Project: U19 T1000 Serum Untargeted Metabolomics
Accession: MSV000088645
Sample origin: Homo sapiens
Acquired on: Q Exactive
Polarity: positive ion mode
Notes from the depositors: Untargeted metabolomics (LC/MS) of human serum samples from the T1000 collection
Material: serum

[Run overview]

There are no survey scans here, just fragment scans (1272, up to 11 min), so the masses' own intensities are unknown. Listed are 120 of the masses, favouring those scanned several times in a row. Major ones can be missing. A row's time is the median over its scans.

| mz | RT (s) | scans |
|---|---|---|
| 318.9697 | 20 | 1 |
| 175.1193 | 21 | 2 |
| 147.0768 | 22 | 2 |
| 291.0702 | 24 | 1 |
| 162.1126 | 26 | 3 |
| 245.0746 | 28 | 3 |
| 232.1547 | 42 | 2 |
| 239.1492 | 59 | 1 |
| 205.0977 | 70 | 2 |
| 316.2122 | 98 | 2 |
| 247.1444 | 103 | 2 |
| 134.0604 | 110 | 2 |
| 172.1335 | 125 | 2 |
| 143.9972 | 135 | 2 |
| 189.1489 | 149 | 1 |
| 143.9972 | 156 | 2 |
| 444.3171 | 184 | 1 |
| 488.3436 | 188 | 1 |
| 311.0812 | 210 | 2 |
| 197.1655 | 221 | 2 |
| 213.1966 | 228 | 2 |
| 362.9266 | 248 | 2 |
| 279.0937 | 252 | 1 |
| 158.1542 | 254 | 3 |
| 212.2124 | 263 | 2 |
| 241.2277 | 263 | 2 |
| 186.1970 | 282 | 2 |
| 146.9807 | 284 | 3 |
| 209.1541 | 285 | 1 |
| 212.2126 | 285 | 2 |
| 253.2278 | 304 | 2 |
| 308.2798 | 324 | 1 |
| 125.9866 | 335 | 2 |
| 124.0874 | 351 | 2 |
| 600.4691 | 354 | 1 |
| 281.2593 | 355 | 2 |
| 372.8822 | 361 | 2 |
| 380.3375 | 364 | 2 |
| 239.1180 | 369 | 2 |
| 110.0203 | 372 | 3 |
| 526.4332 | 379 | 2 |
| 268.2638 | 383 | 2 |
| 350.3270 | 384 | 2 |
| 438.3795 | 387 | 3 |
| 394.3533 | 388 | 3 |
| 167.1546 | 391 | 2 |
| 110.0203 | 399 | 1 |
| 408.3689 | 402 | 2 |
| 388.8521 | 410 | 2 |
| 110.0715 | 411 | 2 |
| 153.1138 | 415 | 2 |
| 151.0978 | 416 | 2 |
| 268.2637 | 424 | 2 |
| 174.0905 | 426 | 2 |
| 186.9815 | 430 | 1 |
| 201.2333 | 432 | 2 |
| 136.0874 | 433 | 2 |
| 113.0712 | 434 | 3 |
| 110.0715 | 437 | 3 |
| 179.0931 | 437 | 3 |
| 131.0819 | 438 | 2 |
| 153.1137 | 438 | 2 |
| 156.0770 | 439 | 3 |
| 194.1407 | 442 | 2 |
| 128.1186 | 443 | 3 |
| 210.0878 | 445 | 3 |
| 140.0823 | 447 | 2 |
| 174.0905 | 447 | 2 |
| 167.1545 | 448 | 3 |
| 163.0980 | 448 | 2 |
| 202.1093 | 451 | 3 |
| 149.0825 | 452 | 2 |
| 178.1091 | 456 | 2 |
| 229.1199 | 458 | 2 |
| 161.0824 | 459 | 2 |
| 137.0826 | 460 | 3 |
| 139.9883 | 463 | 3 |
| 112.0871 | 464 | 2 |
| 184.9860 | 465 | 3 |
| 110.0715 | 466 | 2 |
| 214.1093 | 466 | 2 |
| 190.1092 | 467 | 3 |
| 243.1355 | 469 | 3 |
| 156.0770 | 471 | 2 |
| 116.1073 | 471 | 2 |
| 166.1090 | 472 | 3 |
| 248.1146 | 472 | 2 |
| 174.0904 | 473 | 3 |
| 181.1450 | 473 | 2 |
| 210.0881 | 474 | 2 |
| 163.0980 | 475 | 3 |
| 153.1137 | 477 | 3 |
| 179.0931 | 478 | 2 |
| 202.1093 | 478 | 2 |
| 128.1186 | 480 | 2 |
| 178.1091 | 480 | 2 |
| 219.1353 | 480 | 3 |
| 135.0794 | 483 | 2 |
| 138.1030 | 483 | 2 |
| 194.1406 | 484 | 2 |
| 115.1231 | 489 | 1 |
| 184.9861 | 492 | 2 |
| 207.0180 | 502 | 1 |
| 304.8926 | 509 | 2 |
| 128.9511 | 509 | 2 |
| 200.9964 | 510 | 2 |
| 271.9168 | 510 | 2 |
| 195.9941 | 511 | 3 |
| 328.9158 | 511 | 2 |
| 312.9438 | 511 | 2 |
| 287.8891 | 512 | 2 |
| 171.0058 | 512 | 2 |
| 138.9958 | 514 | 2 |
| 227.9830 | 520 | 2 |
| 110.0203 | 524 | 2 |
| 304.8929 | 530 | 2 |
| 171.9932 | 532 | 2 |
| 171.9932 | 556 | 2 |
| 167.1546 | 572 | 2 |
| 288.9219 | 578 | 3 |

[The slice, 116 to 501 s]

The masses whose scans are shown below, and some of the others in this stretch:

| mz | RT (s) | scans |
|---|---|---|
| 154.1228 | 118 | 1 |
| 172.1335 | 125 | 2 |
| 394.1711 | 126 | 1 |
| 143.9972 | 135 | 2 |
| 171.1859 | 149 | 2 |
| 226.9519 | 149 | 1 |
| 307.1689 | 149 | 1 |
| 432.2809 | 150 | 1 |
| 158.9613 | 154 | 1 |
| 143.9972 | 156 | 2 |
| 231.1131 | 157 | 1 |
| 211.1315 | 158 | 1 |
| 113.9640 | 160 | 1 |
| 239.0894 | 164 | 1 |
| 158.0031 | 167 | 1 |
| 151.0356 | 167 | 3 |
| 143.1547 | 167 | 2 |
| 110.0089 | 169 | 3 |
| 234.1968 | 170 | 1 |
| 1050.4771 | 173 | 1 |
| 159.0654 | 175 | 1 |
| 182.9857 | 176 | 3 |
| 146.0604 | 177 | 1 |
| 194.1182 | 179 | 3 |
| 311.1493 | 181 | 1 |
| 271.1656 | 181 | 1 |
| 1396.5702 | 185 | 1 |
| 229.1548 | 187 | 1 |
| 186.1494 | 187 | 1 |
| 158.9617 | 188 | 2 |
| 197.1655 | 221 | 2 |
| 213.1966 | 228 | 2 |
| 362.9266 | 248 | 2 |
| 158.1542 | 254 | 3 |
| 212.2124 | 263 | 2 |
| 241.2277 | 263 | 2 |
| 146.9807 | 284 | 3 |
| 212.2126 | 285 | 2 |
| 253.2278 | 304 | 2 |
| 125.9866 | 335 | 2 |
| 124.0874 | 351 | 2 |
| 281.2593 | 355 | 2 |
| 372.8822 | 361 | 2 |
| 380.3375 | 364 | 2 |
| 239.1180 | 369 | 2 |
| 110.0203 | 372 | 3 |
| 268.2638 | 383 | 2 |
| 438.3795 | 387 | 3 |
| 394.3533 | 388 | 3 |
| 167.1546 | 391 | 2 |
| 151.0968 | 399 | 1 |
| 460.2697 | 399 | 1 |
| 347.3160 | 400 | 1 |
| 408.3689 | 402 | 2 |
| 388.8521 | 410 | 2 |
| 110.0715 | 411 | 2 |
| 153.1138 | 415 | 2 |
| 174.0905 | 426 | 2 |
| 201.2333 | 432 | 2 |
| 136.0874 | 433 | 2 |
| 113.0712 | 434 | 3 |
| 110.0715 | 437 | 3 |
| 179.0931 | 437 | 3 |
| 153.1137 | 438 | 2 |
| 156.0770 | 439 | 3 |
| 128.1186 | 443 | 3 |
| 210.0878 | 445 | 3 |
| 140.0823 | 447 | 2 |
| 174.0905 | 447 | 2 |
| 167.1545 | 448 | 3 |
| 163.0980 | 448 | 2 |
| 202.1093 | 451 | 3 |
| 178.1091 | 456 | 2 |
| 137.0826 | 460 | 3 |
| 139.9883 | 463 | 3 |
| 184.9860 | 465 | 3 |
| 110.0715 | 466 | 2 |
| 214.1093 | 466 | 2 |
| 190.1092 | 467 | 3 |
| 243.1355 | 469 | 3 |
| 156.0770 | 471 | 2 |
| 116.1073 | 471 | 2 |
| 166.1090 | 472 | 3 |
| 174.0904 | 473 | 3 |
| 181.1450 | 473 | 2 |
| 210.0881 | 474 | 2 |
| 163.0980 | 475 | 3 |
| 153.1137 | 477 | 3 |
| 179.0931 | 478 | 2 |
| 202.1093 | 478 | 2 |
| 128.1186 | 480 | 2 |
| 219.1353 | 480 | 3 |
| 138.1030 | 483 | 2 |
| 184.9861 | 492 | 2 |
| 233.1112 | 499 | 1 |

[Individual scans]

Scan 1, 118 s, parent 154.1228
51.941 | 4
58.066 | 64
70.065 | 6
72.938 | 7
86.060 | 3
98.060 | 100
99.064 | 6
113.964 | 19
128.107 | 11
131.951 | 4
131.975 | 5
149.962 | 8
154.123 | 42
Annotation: Composition C9H16NO+; not identified further.
Fragment ions: 58.066 = C3H8N+ (loss of C6H8O); 70.065 = C4H8N+ (loss of C5H8O); 98.060 = C5H8NO+ (loss of C4H8); 128.107 = C7H14NO+ (loss of C2H2); 154.123 = C9H16NO+ precursor

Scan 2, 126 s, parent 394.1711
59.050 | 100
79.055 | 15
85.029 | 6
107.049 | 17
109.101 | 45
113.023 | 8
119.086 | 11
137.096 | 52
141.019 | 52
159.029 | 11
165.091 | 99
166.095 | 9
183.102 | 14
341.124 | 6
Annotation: Ion C16H28NO10+, likely [M+NH4]+ of C16H24O10; structure open.
Fragment ions: 59.050 = C3H7O+; 79.055 = C6H7+; 85.029 = C4H5O2+; 107.049 = C7H7O+; 109.101 = C8H13+; 113.023 = C5H5O3+; 119.086 = C9H11+; 137.096 = C9H13O+; 141.019 = C6H5O4+; 159.029 = C6H7O5+; 165.091 = C10H13O2+; 183.102 = C10H15O3+; 341.124 = C16H21O8+ (loss of 2 H2O + NH3)

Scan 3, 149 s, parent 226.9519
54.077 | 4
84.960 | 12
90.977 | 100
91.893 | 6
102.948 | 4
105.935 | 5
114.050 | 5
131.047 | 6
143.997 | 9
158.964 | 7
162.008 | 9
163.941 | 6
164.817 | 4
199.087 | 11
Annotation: Reads as salt cluster ion.

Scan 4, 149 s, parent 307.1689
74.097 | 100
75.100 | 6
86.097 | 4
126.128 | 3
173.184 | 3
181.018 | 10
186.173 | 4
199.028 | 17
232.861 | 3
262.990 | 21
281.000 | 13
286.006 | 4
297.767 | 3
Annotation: Small ions: 74.097 C4H12N+. Tentative formulas, best first: C13H27N2O4S+, score 0.11.

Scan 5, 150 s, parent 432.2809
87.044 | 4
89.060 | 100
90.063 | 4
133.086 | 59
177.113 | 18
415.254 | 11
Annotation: Likely Nonaethylene glycol, OCCOCCOCCOCCOCCOCCOCCOCCOCCO (C18H38O10, [M+NH4]+). Likely class: Organooxygen compounds.
Fragment ions: 87.044 = C4H7O2+; 89.060 = C4H9O2+ (piece *CCOCCO); 133.086 = C6H13O3+ (piece *CCOCCOCCO); 177.113 = C8H17O4+ (piece *CCOCCOCCOCCO); 415.254 = C18H39O10+ (loss of NH3)
Candidates for C18H38O10 [M+NH4]+, with the chance of each: Nonaethylene glycol, OCCOCCOCCOCCOCCOCCOCCOCCOCCO, p=0.88; something else, p=0.12

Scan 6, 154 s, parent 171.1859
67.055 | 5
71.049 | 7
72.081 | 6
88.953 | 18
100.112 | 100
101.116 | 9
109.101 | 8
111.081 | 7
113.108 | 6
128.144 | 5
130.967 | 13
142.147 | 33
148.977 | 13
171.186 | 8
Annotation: Ion C10H23N2+, likely [M+H]+ of C10H22N2; structure open.
Fragment ions: 67.055 = C5H7+; 72.081 = C4H10N+ (loss of C6H13N); 100.112 = C6H14N+ (loss of C4H9N); 113.108 = C6H13N2+ (loss of C4H10); 128.144 = C8H18N+ (loss of C2H5N); 171.186 = C10H23N2+ precursor

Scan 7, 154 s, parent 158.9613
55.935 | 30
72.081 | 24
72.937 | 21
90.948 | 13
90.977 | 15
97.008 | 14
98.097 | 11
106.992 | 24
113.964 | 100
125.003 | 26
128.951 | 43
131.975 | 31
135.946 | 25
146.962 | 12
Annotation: Reads as salt cluster ion.

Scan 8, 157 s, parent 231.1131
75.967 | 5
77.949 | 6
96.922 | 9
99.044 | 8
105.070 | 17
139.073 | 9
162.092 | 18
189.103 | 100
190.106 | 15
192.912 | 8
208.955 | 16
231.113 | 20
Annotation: Composition C13H15N2O2+; not identified further.
Fragment ions: 99.044 = C5H7O2+; 105.070 = C8H9+; 162.092 = C10H12NO+ (loss of C3H3NO); 189.103 = C11H13N2O+ (loss of C2H2O); 231.113 = C13H15N2O2+ precursor
Candidates for C13H14N2O2 [M+H]+, with the chance of each: COc1ccc2[nH]c3c(c2c1)CCN3C(C)=O, p=0.09; 1-(7-methoxy-2-methyl-1,3-benzodiazepin-3-yl)ethanone, COc1ccc2c(c1)C=CN(C(C)=O)C(C)=N2, p=0.04; something else, p=0.87

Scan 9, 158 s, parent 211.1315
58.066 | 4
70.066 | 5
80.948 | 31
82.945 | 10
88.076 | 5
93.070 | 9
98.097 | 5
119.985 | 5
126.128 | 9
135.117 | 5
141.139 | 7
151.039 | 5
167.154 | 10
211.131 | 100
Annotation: Small ions: 141.139 C8H17N2+, 135.117 C10H15+, 93.070 C7H9+, 88.076 C4H10NO+, 58.066 C3H8N+.

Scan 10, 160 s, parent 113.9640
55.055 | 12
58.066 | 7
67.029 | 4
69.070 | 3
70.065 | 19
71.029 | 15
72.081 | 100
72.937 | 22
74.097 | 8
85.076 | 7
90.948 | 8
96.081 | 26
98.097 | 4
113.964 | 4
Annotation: Unknown.

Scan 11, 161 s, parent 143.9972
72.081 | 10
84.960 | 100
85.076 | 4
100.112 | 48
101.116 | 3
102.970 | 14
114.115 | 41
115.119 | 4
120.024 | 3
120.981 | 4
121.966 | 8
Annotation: Unassigned.

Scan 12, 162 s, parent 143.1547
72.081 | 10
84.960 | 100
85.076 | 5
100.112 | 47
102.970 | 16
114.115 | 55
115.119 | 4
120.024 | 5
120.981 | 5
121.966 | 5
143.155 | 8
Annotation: Ion C8H19N2+, likely [M+H]+ of C8H18N2; structure open. Much of the strong signal is not assigned to this ion.

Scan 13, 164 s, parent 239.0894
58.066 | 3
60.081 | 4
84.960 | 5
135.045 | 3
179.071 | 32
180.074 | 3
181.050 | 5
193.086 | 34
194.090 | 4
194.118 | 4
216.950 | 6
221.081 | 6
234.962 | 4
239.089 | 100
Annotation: Composition C10H16NaO5+; not identified further. This ion alone may not settle the call.

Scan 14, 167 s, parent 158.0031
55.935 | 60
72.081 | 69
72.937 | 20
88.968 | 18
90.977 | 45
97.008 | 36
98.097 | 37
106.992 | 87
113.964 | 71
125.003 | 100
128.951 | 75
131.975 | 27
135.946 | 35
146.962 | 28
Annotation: Reads as inorganic or metal-containing ion. A better scan would help confirm this.

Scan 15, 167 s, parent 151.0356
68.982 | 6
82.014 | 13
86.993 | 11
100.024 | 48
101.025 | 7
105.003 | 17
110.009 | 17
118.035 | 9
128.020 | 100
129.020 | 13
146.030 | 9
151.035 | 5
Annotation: Reads as magnesium adduct ion (MgC5H7N2O2+).

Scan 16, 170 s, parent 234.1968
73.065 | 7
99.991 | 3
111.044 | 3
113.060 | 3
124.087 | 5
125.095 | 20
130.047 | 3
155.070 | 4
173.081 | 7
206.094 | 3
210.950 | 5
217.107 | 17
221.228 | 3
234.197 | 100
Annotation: Small ions: 124.087 C6H10N3+.

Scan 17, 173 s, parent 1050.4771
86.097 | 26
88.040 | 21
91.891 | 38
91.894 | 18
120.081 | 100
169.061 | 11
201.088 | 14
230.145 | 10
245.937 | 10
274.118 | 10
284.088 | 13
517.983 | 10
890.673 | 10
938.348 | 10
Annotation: Small ions: 169.061 C7H9N2O3+, 120.081 C8H10N+, 88.040 C3H6NO2+, 86.097 C5H12N+. Often a marker: 120.081 (phenylalanine immonium), 86.097 (leucine or isoleucine immonium); isomers are possible.

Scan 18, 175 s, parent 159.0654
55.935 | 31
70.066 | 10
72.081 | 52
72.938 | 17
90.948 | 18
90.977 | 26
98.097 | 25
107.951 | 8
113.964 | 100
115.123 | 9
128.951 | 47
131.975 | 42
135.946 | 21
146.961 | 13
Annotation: Composition C7H11O4+; not identified further. A better scan would help confirm this. Much of the strong signal is not assigned to this ion.

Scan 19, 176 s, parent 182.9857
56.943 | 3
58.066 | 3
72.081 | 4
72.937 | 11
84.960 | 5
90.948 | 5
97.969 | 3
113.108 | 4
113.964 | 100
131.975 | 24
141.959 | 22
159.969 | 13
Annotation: Reads as inorganic or metal-containing ion.

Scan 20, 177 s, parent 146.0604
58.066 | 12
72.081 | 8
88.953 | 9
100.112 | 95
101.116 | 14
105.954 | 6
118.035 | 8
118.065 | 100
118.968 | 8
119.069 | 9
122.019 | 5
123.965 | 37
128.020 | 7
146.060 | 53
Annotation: Composition C9H8NO+; not identified further.

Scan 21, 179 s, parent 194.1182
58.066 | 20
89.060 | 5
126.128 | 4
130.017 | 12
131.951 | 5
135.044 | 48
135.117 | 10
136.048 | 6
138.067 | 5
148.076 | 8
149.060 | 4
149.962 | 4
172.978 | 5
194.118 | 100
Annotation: Tentative composition C11H16NO2+.
Fragment ions: 58.066 = C3H8N+; 135.044 = C8H7O2+ (loss of C3H9N); 135.117 = C10H15+ (loss of CHNO2); 148.076 = C9H10NO+ (loss of C2H6O); 149.060 = C9H9O2+ (loss of C2H7N); 194.118 = C11H16NO2+ precursor
Candidates, with the chance of each: (3-carboxyphenyl)methyl-trimethylazanium, C[N+](C)(C)Cc1cccc(C(=O)O)c1 as [M]+, p=0.34; (4-carboxyphenyl)methyl-trimethylazanium, C[N+](C)(C)Cc1ccc(C(=O)O)cc1 as [M]+, p=0.12; 1,3-Benzodioxolylbutanamine, CCC(N)Cc1ccc2c(c1)OCO2 as [M+H]+, p=0.05; something else, p=0.49

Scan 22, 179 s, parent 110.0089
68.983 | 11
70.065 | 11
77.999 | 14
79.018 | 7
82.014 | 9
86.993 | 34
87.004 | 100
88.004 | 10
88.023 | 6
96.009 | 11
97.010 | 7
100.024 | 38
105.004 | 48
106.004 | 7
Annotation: Reads as magnesium adduct ion (MgC3H4NO2+).

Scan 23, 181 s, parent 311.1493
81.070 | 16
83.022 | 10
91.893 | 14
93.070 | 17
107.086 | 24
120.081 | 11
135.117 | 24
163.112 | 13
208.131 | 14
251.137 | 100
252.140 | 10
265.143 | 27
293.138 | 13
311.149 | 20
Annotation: Neutral losses: H2O to 293.138, CH2O2 to 265.143, C6H8O6 to 135.117. Small ions: 163.112 C11H15O+, 135.117 C10H15+, 120.081 C8H10N+, 107.086 C8H11+, 93.070 C7H9+, 81.070 C6H9+.

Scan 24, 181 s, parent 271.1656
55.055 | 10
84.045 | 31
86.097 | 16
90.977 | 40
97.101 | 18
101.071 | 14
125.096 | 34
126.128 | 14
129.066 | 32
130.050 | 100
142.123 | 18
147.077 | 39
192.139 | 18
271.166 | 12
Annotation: Probably FA 8:1 amide of glutamine, C13H22N2O4, as [M+H]+.
Fragment ions: 55.055 = C4H7+; 84.045 = C4H6NO+; 86.097 = C5H12N+; 97.101 = C7H13+; 101.071 = C4H9N2O+; 125.096 = C8H13O+; 126.128 = C8H16N+; 129.066 = C5H9N2O2+; 130.050 = C5H8NO3+; 142.123 = C8H16NO+; 147.077 = C5H11N2O3+; 192.139 = C12H18NO+ (loss of CH5NO3); 271.166 = C13H23N2O4+ precursor

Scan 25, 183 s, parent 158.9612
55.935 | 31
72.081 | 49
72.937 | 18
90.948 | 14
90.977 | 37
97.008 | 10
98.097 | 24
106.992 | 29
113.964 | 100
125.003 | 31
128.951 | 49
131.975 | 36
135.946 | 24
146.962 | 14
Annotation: Reads as inorganic or metal-containing ion.

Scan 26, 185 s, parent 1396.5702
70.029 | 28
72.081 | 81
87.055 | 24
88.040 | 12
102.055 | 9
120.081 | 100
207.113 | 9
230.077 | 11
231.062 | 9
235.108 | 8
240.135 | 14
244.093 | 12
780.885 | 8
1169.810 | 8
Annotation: Small ions: 120.081 C8H10N+, 102.055 C4H8NO2+, 88.040 C3H6NO2+, 87.055 C3H7N2O+, 72.081 C4H10N+, 70.029 C3H4NO+. Often a marker: 120.081 (phenylalanine immonium); isomers are possible.

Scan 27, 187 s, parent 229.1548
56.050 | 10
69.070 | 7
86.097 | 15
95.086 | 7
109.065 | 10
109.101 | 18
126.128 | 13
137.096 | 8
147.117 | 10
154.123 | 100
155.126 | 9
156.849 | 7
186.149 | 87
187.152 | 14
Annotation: Ion C11H21N2O3+, likely [M+H]+ of C11H20N2O3; structure open.
Fragment ions: 56.050 = C3H6N+; 69.070 = C5H9+; 86.097 = C5H12N+; 95.086 = C7H11+; 109.065 = C7H9O+; 109.101 = C8H13+; 126.128 = C8H16N+; 137.096 = C9H13O+ (loss of C2H8N2O2); 154.123 = C9H16NO+ (loss of C2H5NO2); 186.149 = C10H20NO2+ (loss of HNCO)
Candidates for C11H20N2O3 [M+H]+, with the chance of each: Desthiobiotin methyl ester, COC(=O)CCCCCC1NC(=O)NC1C, p=0.30; something else, p=0.70

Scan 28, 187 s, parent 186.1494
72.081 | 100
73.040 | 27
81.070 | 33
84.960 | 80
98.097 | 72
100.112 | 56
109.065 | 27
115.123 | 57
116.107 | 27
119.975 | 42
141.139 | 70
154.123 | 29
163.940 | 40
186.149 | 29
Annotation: Ion C10H20NO2+, likely [M+H]+ of C10H19NO2; structure open.
Fragment ions: 72.081 = C4H10N+; 81.070 = C6H9+; 98.097 = C6H12N+ (loss of C4H8O2); 100.112 = C6H14N+ (loss of C4H6O2); 109.065 = C7H9O+; 116.107 = C6H14NO+ (loss of C4H6O); 154.123 = C9H16NO+ (loss of CH4O); 186.149 = C10H20NO2+ precursor

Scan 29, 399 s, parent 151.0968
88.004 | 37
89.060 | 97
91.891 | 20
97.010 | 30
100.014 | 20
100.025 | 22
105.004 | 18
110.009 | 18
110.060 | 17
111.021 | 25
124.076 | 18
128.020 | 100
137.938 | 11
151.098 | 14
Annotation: Composition C6H15O4+; not identified further. Much of the strong signal is not assigned to this ion.

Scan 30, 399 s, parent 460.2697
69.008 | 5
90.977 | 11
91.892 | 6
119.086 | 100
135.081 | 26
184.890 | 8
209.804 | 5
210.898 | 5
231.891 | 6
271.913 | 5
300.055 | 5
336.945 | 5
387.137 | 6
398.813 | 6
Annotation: Composition C26H38NO6+; not identified further. A better scan would help confirm this.
Fragment ions: 119.086 = C9H11+; 135.081 = C9H11O+

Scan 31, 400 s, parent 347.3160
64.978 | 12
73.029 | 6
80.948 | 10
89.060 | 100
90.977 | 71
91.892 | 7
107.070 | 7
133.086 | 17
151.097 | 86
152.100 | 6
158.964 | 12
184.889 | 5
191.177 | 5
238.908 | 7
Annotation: Likely 2-[2-(2-tetradecoxyethoxy)ethoxy]ethanol, CCCCCCCCCCCCCCOCCOCCOCCO or a close isomer (C20H42O4, [M+H]+). Likely class: Organooxygen compounds.
Fragment ions: 73.029 = C3H5O2+; 107.070 = C4H11O3+; 151.097 = C6H15O4+

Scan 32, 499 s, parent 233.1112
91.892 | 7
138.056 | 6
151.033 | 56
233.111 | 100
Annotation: Ion C13H17N2S+, likely [M+H]+ of C13H16N2S; structure open.
Fragment ions: 151.033 = C7H7N2S+ (loss of C6H10); 233.111 = C13H17N2S+ precursor
Candidates for C13H16N2S [M+H]+, with the chance of each: Rezatomidine, Cc1cccc(C(C)c2c[nH]c(=S)[nH]2)c1C, p=0.27; N-Cyclohexyl-1,3-benzothiazol-2-amine, c1ccc2sc(NC3CCCCC3)nc2c1, p=0.03; something else, p=0.70

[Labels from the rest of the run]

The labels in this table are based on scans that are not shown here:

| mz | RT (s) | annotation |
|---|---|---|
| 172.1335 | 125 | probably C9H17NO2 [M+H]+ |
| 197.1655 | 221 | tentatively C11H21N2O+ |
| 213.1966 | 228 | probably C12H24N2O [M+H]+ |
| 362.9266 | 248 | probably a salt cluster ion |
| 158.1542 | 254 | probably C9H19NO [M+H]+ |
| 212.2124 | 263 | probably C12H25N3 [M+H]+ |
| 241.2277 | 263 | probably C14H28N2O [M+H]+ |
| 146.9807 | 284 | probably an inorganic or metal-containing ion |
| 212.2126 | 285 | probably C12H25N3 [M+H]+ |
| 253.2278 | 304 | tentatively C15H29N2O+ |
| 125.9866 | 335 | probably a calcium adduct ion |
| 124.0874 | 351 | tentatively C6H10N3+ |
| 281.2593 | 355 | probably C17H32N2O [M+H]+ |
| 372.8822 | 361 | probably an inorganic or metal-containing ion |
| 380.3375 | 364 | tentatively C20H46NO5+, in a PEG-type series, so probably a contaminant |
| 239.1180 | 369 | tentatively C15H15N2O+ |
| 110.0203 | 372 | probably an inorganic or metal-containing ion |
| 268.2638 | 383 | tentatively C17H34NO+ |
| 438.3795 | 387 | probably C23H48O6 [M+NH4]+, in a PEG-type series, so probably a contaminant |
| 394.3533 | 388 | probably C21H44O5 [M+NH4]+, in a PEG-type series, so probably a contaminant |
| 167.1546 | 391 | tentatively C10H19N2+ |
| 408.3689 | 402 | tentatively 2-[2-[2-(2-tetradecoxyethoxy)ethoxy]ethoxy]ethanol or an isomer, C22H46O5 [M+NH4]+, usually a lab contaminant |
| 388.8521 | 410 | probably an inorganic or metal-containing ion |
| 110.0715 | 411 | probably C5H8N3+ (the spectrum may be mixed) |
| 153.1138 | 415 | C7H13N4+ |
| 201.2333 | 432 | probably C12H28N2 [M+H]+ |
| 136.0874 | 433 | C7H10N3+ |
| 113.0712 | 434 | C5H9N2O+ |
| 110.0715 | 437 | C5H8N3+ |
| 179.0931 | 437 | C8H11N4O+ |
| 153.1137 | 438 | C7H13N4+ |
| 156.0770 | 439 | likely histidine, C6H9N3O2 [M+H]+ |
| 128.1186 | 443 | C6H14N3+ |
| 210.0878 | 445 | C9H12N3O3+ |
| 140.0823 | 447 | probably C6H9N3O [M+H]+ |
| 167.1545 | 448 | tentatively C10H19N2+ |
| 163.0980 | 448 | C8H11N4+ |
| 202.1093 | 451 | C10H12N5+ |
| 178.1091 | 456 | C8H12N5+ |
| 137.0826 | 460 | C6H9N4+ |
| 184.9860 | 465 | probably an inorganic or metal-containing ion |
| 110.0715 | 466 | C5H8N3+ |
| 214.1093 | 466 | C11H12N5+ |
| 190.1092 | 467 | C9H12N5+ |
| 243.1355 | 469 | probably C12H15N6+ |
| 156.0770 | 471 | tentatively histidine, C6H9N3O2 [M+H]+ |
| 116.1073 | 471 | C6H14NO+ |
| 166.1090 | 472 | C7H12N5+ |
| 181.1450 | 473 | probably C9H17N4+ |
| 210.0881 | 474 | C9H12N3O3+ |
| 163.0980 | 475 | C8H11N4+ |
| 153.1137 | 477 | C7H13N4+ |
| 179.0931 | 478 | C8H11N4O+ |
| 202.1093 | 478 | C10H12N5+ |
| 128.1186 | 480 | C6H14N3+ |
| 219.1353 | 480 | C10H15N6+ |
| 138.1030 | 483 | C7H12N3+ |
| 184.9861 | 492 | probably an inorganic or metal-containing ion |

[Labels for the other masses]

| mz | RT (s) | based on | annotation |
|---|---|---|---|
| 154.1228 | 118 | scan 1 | C9H16NO+ |
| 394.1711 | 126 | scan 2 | probably C16H24O10 [M+NH4]+ |
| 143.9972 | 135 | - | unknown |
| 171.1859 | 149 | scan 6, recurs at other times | probably C10H22N2 [M+H]+ (perhaps background, or a peak's tail) |
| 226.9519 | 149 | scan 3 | probably a salt cluster ion |
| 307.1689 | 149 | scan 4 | unknown |
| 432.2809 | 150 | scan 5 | likely Nonaethylene glycol, C18H38O10 [M+NH4]+, usually a lab contaminant |
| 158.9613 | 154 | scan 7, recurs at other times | probably a salt cluster ion (perhaps background, or a peak's tail) |
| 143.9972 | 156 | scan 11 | unknown |
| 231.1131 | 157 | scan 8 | C13H15N2O2+ |
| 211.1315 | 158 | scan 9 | unknown |
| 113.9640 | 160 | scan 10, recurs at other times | unknown (perhaps background, or a peak's tail) |
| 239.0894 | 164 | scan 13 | probably C10H16NaO5+ |
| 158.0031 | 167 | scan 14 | probably an inorganic or metal-containing ion |
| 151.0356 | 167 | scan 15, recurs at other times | probably a magnesium adduct ion (perhaps background, or a peak's tail) |
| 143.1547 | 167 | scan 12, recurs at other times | probably C8H18N2 [M+H]+ (the spectrum may be mixed) (perhaps background, or a peak's tail) |
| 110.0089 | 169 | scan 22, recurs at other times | probably a magnesium adduct ion (perhaps background, or a peak's tail) |
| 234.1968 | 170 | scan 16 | unknown |
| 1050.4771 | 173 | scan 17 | unknown |
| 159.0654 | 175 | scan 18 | probably C7H11O4+ (the spectrum may be mixed) |
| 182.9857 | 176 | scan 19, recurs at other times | probably an inorganic or metal-containing ion (perhaps background, or a peak's tail) |
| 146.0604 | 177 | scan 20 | probably C9H8NO+ |
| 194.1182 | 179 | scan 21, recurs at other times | tentatively C11H16NO2+ (perhaps background, or a peak's tail) |
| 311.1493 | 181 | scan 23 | unknown |
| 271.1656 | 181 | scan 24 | likely FA 8:1 amide of glutamine, C13H22N2O4 [M+H]+ |
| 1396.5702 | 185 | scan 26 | unknown |
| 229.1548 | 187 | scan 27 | probably C11H20N2O3 [M+H]+ |
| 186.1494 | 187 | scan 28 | probably C10H19NO2 [M+H]+ |
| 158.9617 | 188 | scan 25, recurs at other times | probably an inorganic or metal-containing ion (perhaps background, or a peak's tail) |
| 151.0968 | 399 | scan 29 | probably C6H15O4+ (the spectrum may be mixed) |
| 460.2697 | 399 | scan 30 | probably C26H38NO6+ |
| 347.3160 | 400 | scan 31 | likely 2-[2-(2-tetradecoxyethoxy)ethoxy]ethanol or an isomer, C20H42O4 [M+H]+, usually a lab contaminant |
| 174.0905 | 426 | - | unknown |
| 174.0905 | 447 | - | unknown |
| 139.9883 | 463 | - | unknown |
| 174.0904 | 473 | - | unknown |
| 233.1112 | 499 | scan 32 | probably C13H16N2S [M+H]+ |